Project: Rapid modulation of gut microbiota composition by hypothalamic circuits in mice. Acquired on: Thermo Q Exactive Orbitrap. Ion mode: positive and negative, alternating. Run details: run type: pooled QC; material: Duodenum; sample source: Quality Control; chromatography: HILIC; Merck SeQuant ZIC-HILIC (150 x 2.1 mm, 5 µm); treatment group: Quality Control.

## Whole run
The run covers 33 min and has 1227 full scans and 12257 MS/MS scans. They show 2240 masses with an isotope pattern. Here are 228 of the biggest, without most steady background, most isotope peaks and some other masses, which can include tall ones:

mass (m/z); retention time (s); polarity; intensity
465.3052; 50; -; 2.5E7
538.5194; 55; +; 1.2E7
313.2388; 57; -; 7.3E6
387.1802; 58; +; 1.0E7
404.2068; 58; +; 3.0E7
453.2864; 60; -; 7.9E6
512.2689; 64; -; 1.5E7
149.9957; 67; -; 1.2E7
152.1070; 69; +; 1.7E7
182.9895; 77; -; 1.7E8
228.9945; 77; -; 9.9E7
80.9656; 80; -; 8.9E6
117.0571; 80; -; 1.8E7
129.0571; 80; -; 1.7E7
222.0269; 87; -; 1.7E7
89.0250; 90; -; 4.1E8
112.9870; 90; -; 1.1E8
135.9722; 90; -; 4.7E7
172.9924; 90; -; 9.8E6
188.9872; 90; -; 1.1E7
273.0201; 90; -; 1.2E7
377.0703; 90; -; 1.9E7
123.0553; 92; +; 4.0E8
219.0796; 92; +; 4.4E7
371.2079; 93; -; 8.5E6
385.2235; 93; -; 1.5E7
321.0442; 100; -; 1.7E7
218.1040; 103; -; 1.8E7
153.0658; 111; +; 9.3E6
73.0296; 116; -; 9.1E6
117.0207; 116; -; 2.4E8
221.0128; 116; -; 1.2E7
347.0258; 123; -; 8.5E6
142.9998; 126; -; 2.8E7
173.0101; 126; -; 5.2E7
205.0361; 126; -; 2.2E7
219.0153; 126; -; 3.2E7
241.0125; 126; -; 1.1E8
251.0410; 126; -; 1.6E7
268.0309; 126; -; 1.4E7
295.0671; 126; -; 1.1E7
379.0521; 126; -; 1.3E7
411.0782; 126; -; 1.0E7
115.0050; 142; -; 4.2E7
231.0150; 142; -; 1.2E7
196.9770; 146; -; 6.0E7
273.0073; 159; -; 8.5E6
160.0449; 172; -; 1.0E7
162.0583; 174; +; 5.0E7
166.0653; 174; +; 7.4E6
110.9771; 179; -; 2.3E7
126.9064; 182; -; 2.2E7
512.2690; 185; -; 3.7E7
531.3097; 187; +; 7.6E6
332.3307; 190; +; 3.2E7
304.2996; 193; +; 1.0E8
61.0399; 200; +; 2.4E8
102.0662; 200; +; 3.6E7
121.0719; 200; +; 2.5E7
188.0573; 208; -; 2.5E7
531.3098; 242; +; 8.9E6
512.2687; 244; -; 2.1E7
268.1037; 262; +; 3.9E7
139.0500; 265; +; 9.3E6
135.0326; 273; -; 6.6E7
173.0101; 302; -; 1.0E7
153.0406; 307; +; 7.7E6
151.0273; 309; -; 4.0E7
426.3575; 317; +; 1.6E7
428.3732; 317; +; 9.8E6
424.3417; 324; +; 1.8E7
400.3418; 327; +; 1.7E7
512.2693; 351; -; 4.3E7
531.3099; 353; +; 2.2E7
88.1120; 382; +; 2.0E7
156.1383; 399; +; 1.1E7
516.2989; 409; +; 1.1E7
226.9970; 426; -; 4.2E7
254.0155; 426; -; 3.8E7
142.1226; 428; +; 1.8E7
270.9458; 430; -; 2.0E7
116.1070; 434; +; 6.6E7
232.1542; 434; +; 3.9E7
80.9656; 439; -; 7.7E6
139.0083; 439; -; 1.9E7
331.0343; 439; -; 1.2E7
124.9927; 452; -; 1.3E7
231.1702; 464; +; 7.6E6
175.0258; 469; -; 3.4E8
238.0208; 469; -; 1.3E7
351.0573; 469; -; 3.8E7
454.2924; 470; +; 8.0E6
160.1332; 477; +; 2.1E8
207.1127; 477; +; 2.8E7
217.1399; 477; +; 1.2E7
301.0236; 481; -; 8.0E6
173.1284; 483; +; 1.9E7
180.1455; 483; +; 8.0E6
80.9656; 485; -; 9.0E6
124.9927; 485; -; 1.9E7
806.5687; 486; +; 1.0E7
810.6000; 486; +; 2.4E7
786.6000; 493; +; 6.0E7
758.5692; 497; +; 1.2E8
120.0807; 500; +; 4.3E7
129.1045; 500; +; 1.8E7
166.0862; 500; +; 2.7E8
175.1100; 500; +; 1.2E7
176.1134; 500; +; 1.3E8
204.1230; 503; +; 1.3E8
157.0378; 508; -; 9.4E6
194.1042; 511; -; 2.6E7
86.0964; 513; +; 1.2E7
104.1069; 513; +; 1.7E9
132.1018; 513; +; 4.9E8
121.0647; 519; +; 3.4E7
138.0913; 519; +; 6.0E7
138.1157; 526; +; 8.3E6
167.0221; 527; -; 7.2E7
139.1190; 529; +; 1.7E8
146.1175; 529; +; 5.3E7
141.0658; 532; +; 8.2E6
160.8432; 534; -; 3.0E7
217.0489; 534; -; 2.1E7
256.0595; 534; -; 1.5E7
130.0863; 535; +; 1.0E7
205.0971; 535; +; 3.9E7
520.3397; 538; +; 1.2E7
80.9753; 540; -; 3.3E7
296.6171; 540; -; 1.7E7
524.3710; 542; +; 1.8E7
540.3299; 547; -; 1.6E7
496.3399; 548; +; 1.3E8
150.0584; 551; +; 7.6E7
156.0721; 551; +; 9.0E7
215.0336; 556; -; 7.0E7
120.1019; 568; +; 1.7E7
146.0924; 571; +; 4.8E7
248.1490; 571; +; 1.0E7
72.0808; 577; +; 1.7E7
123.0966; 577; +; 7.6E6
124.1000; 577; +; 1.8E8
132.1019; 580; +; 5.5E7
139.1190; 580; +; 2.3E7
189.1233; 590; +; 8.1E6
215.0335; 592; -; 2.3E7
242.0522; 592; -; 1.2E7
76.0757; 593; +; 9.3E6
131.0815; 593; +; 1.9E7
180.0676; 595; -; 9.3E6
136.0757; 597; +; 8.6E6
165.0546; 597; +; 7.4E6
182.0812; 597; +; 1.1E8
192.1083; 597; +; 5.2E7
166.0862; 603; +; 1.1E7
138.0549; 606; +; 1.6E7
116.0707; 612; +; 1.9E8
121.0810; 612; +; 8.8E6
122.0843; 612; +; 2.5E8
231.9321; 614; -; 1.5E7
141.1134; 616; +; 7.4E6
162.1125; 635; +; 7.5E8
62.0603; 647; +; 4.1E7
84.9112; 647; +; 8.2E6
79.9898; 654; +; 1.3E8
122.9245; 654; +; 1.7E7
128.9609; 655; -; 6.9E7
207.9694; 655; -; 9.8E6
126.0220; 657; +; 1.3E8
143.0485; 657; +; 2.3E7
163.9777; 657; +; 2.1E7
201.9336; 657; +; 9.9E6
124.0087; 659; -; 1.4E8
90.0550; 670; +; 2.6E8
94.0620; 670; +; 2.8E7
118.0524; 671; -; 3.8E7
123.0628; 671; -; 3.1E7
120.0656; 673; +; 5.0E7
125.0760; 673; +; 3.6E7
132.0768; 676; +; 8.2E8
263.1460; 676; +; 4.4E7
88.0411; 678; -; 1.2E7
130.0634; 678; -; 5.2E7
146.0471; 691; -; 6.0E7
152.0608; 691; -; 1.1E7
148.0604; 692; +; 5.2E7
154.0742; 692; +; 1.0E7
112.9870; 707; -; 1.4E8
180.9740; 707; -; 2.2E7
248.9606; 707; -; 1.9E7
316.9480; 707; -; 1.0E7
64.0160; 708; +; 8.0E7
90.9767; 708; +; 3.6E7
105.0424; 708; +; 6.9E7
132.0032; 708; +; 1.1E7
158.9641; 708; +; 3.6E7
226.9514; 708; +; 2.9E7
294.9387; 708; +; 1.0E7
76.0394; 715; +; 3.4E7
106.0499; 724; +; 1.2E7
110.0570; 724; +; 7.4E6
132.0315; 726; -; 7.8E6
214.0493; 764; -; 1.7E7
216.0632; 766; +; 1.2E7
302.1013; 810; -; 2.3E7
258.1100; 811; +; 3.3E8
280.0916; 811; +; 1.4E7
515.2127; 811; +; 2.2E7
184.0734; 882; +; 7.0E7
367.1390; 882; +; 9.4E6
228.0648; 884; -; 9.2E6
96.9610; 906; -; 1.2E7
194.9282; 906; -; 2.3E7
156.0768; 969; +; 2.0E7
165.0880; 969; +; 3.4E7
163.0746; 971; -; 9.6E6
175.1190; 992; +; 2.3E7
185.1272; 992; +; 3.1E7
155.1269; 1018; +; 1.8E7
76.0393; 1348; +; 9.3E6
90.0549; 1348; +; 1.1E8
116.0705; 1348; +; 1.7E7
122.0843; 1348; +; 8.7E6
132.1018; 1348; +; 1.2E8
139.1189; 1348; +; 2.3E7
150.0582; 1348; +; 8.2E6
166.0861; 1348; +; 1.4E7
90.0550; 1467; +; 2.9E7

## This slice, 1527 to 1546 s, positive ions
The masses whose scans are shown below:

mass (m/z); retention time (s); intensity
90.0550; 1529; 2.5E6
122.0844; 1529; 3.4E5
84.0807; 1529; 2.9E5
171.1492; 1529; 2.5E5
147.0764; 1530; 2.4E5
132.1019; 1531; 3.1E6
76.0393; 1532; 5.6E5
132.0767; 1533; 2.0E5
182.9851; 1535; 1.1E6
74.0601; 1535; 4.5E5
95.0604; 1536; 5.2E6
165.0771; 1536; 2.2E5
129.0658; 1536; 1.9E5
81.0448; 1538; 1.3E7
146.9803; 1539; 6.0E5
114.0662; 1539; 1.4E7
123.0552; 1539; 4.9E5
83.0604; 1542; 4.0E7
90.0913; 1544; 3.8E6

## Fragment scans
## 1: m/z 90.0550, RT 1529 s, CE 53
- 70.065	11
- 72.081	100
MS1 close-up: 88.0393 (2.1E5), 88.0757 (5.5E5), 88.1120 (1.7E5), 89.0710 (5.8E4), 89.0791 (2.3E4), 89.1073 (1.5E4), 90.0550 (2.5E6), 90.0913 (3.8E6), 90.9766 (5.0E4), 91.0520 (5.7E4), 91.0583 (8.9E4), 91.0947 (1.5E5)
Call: Composition C3H8NO2+; not identified further. Some main peaks are unassigned, so the spectrum may be mixed. The spectrum may be mixed.

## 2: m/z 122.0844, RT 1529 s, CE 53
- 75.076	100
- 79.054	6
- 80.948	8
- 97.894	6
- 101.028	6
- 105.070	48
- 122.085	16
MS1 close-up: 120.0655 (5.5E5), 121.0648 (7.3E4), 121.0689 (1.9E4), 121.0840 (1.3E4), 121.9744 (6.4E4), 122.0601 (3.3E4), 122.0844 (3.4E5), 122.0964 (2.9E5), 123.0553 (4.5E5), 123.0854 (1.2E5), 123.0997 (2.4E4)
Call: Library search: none. Formula: undetermined. The spectrum may be mixed.

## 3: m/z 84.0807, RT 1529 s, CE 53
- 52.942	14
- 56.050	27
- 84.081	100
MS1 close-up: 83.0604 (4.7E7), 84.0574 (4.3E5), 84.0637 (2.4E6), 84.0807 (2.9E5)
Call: C5H10N+; most likely C5H9N as [M+H]+. No structure assigned. This scan alone may not settle the call. Estimated probability 0.72. The spectrum may be mixed.
Peak assignments: 84.081 precursor | 56.050 C3H6N+ (loss of C2H4)
Chance of each structure for C5H9N [M+H]+: Pentanenitrile, CCCCC#N 0.14 | 2-Methylbutyronitrile, CCC(C)C#N 0.05 | other 0.81

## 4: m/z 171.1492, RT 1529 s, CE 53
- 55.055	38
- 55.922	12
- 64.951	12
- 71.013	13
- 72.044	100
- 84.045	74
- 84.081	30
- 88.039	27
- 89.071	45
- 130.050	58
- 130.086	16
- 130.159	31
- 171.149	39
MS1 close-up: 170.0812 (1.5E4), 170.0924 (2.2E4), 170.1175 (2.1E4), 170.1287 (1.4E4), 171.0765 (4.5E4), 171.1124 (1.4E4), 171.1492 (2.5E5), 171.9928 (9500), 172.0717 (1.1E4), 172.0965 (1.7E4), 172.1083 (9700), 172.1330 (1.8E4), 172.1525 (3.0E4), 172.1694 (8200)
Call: [M+H]+ of C9H18N2O; best candidate, uncertain: 3-Cyclohexyl-1,1-dimethylurea, CN(C)C(=O)NC1CCCCC1. Estimated probability 0.60.
Peak assignments: 171.149 precursor | 89.071 C3H9N2O+ (loss of C6H10) | 84.081 C5H10N+ (loss of C4H9NO) | 84.045 C4H6NO+ (loss of C5H13N) | 72.044 C3H6NO+ (loss of C6H13N) | 55.055 C4H7+ (loss of C5H12N2O)
Chance of each structure for C9H18N2O [M+H]+: 3-Cyclohexyl-1,1-dimethylurea, CN(C)C(=O)NC1CCCCC1 0.60 | N,N,4,4,6-pentamethyl-5,6-dihydro-1,3-oxazin-2-amine, CC1CC(C)(C)N=C(N(C)C)O1 0.10 | other 0.30

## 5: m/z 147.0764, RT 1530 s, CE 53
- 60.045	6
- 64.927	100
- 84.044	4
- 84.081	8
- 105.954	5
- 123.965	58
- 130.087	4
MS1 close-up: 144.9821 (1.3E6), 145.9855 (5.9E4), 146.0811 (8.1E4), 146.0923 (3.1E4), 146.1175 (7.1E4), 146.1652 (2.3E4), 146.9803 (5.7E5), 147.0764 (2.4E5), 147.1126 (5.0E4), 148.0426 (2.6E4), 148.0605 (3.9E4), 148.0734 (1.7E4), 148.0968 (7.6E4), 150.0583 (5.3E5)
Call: Composition C5H11N2O3+; not identified further. Some main peaks are unassigned, so the spectrum may be mixed. The spectrum may be mixed.

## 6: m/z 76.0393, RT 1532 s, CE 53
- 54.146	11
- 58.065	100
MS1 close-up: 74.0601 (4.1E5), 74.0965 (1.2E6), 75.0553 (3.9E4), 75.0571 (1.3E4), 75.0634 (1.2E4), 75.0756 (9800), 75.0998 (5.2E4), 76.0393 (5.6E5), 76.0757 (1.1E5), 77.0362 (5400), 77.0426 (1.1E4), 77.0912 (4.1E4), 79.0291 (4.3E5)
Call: Ion formula probably C2H6NO2+. This scan alone may not settle the call. Some main peaks are unassigned, so the spectrum may be mixed.

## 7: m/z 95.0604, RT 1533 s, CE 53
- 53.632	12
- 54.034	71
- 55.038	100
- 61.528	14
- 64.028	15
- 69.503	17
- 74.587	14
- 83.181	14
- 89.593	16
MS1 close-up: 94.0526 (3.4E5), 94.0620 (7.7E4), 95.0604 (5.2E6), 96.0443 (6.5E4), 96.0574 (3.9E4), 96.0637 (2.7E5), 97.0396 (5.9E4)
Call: Ion formula probably C5H7N2+. Some main peaks are unassigned, so the spectrum may be mixed.

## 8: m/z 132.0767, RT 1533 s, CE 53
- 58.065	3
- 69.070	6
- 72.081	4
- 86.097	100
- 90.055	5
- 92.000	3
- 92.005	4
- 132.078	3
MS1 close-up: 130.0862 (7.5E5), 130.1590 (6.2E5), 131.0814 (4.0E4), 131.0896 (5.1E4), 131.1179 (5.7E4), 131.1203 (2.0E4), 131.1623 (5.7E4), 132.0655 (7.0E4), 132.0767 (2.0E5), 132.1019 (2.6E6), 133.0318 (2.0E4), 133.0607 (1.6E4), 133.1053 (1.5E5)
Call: Composition C4H10N3O2+; not identified further. Some main peaks are unassigned, so the spectrum may be mixed. The spectrum may be mixed.

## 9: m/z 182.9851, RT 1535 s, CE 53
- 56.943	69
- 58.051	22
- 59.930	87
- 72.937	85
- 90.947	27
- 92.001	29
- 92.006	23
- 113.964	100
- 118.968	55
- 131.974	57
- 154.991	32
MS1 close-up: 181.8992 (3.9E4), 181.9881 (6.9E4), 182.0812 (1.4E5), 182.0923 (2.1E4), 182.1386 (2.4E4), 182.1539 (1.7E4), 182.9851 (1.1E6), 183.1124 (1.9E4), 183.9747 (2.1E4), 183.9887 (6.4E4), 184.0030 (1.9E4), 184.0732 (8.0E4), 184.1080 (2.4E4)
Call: Likely inorganic or metal-containing ion. Estimated probability 0.80.

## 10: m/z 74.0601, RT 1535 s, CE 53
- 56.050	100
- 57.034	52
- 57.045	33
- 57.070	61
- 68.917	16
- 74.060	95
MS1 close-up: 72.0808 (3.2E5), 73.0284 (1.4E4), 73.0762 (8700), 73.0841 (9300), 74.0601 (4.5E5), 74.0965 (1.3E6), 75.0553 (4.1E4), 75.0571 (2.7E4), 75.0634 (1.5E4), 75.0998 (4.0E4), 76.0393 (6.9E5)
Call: C3H8NO+; most likely C3H7NO as [M+H]+. No structure assigned. This scan alone may not settle the call. Estimated probability 0.90. The spectrum may be mixed.
Peak assignments: 74.060 precursor | 57.034 C3H5O+ (loss of NH3) | 56.050 C3H6N+ (loss of H2O)
Chance of each structure for C3H7NO [M+H]+: Dimethylformamide, CN(C)C=O 0.23 | N-Methylacetamide, CNC(C)=O 0.06 | Aminoacetone, CC(=O)CN 0.06 | Acetone oxime, CC(C)=NO 0.05 | Oxazolidine, C1COCN1 0.04 | other 0.56

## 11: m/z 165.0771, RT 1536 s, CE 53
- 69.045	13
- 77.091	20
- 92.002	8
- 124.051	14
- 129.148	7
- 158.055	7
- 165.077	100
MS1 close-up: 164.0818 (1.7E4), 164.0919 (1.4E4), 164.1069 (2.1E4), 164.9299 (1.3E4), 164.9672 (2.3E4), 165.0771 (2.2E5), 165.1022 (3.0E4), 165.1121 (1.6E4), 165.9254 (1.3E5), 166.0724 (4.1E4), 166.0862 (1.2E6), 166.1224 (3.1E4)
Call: Composition C7H9N4O+; not identified further. This scan alone may not settle the call.

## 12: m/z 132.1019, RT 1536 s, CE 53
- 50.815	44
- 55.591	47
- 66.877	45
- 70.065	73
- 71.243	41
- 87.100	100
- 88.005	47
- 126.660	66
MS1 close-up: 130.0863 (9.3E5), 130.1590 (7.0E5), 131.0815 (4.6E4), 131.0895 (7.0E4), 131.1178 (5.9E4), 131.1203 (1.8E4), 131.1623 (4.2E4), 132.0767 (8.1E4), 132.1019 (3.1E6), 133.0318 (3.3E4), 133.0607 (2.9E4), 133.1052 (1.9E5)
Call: Composition C6H14NO2+; not identified further. Some main peaks are unassigned, so the spectrum may be mixed.

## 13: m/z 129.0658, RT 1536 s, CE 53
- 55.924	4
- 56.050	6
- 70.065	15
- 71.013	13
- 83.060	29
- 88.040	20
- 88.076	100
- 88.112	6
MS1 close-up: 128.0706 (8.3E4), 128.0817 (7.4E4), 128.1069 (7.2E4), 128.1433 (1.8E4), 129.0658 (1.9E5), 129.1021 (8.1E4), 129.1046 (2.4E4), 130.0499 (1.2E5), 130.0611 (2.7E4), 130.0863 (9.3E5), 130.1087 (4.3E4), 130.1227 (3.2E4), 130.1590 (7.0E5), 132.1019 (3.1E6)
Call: C5H9N2O2+; most likely C5H8N2O2 as [M+H]+. No structure assigned. Some main peaks are unassigned, so the spectrum may be mixed.

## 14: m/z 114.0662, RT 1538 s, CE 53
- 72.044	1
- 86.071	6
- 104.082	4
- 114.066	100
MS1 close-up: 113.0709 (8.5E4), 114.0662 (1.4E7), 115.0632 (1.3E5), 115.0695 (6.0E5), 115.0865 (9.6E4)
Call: Likely Creatinine, CN1CC(=O)NC1=N (C4H7N3O, [M+H]+). Estimated probability 0.71.
Peak assignments: 114.066 precursor | 86.071 C3H8N3+ (loss of CO) | 72.044 C3H6NO+ (loss of CH2N2)
Chance of each structure: Creatinine, CN1CC(=O)NC1=N as [M+H]+ 0.71 | Creatine, CN(CC(=O)O)C(=N)N as [M+H-H2O]+ 0.05 | other 0.24

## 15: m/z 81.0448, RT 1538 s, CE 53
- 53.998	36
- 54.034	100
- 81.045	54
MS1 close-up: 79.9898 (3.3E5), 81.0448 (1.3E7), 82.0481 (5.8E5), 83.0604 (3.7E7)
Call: C4H5N2+; most likely C4H4N2 as [M+H]+. No structure assigned. Estimated probability 0.88.
Peak assignments: 81.045 precursor | 54.034 C3H4N+ (loss of HCN)
Chance of each structure for C4H4N2 [M+H]+: Pyrimidine, c1cncnc1 0.29 | Pyridazine, c1ccnnc1 0.07 | Pyrazine, c1cnccn1 0.07 | other 0.57

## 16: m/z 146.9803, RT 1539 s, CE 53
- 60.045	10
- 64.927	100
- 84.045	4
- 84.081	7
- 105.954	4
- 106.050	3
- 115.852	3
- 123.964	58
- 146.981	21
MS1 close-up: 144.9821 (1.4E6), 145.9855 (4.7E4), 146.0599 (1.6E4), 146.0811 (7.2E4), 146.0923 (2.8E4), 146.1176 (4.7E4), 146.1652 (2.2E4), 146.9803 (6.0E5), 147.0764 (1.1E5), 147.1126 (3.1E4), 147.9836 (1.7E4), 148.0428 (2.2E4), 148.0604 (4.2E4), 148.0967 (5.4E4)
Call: Likely inorganic or metal-containing ion. Estimated probability 0.80.

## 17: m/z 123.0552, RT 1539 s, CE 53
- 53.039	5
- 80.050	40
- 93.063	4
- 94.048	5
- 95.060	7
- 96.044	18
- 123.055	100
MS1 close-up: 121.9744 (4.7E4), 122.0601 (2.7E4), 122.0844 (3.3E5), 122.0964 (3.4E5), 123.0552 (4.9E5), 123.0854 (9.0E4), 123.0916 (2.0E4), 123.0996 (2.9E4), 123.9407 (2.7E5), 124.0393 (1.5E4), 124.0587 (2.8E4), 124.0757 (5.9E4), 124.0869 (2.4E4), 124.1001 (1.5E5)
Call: Likely Nicotinamide, NC(=O)c1cccnc1 (C6H6N2O, [M+H]+). Estimated probability 0.88. Likely class: Pyridines and derivatives.
Peak assignments: 123.055 precursor | 96.044 C5H6NO+ (loss of HCN) | 95.060 C5H7N2+ (loss of CO) | 80.050 C5H6N+ (loss of HNCO) | 53.039 C4H5+ (loss of C2H2N2O)
Chance of each structure for C6H6N2O [M+H]+: Nicotinamide, NC(=O)c1cccnc1 0.88 | Isonicotinamide, NC(=O)c1ccncc1 0.04 | other 0.08

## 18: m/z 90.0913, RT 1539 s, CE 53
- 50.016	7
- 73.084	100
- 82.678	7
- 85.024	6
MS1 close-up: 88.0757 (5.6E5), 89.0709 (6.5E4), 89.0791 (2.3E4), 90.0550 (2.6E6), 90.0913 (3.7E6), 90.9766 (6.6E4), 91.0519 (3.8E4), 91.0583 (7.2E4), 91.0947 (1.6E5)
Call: Ion formula probably C4H12NO+. Some main peaks are unassigned, so the spectrum may be mixed.

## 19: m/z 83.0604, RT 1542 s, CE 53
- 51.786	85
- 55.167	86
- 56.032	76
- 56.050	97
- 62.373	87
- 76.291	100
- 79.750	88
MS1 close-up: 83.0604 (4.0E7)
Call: Composition C4H7N2+; not identified further. This scan alone may not settle the call. Some main peaks are unassigned, so the spectrum may be mixed.

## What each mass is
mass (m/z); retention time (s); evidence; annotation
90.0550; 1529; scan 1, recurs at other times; probably C3H8NO2+ (the spectrum may be mixed) (perhaps background, or a peak's tail)
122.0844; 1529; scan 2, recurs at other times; unknown (perhaps background, or a peak's tail)
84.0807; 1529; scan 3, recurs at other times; probably C5H9N [M+H]+ (the spectrum may be mixed) (perhaps background, or a peak's tail)
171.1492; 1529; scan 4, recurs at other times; tentatively 3-Cyclohexyl-1,1-dimethylurea, C9H18N2O [M+H]+ (perhaps background, or a peak's tail)
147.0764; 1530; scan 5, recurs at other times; probably C5H11N2O3+ (the spectrum may be mixed) (perhaps background, or a peak's tail)
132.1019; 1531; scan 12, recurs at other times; probably C6H14NO2+ (the spectrum may be mixed) (perhaps background, or a peak's tail)
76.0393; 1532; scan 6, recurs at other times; tentatively C2H6NO2+ (the spectrum may be mixed) (perhaps background, or a peak's tail)
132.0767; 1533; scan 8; probably C4H10N3O2+ (the spectrum may be mixed)
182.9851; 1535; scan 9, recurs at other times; probably an inorganic or metal-containing ion (perhaps background, or a peak's tail)
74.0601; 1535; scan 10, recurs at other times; probably C3H7NO [M+H]+ (the spectrum may be mixed) (perhaps background, or a peak's tail)
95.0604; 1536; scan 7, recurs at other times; tentatively C5H7N2+ (the spectrum may be mixed) (perhaps background, or a peak's tail)
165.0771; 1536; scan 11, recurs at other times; probably C7H9N4O+ (perhaps background, or a peak's tail)
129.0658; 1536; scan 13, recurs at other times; probably C5H8N2O2 [M+H]+ (the spectrum may be mixed) (perhaps background, or a peak's tail)
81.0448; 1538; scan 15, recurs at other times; probably C4H4N2 [M+H]+ (perhaps background, or a peak's tail)
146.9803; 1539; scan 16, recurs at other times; probably an inorganic or metal-containing ion (perhaps background, or a peak's tail)
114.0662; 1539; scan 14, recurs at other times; likely Creatinine, C4H7N3O [M+H]+ (perhaps background, or a peak's tail)
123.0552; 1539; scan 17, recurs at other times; likely Nicotinamide, C6H6N2O [M+H]+ (perhaps background, or a peak's tail)
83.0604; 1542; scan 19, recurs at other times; probably C4H7N2+ (the spectrum may be mixed) (perhaps background, or a peak's tail)
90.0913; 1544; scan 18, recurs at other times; tentatively C4H12NO+ (the spectrum may be mixed) (perhaps background, or a peak's tail)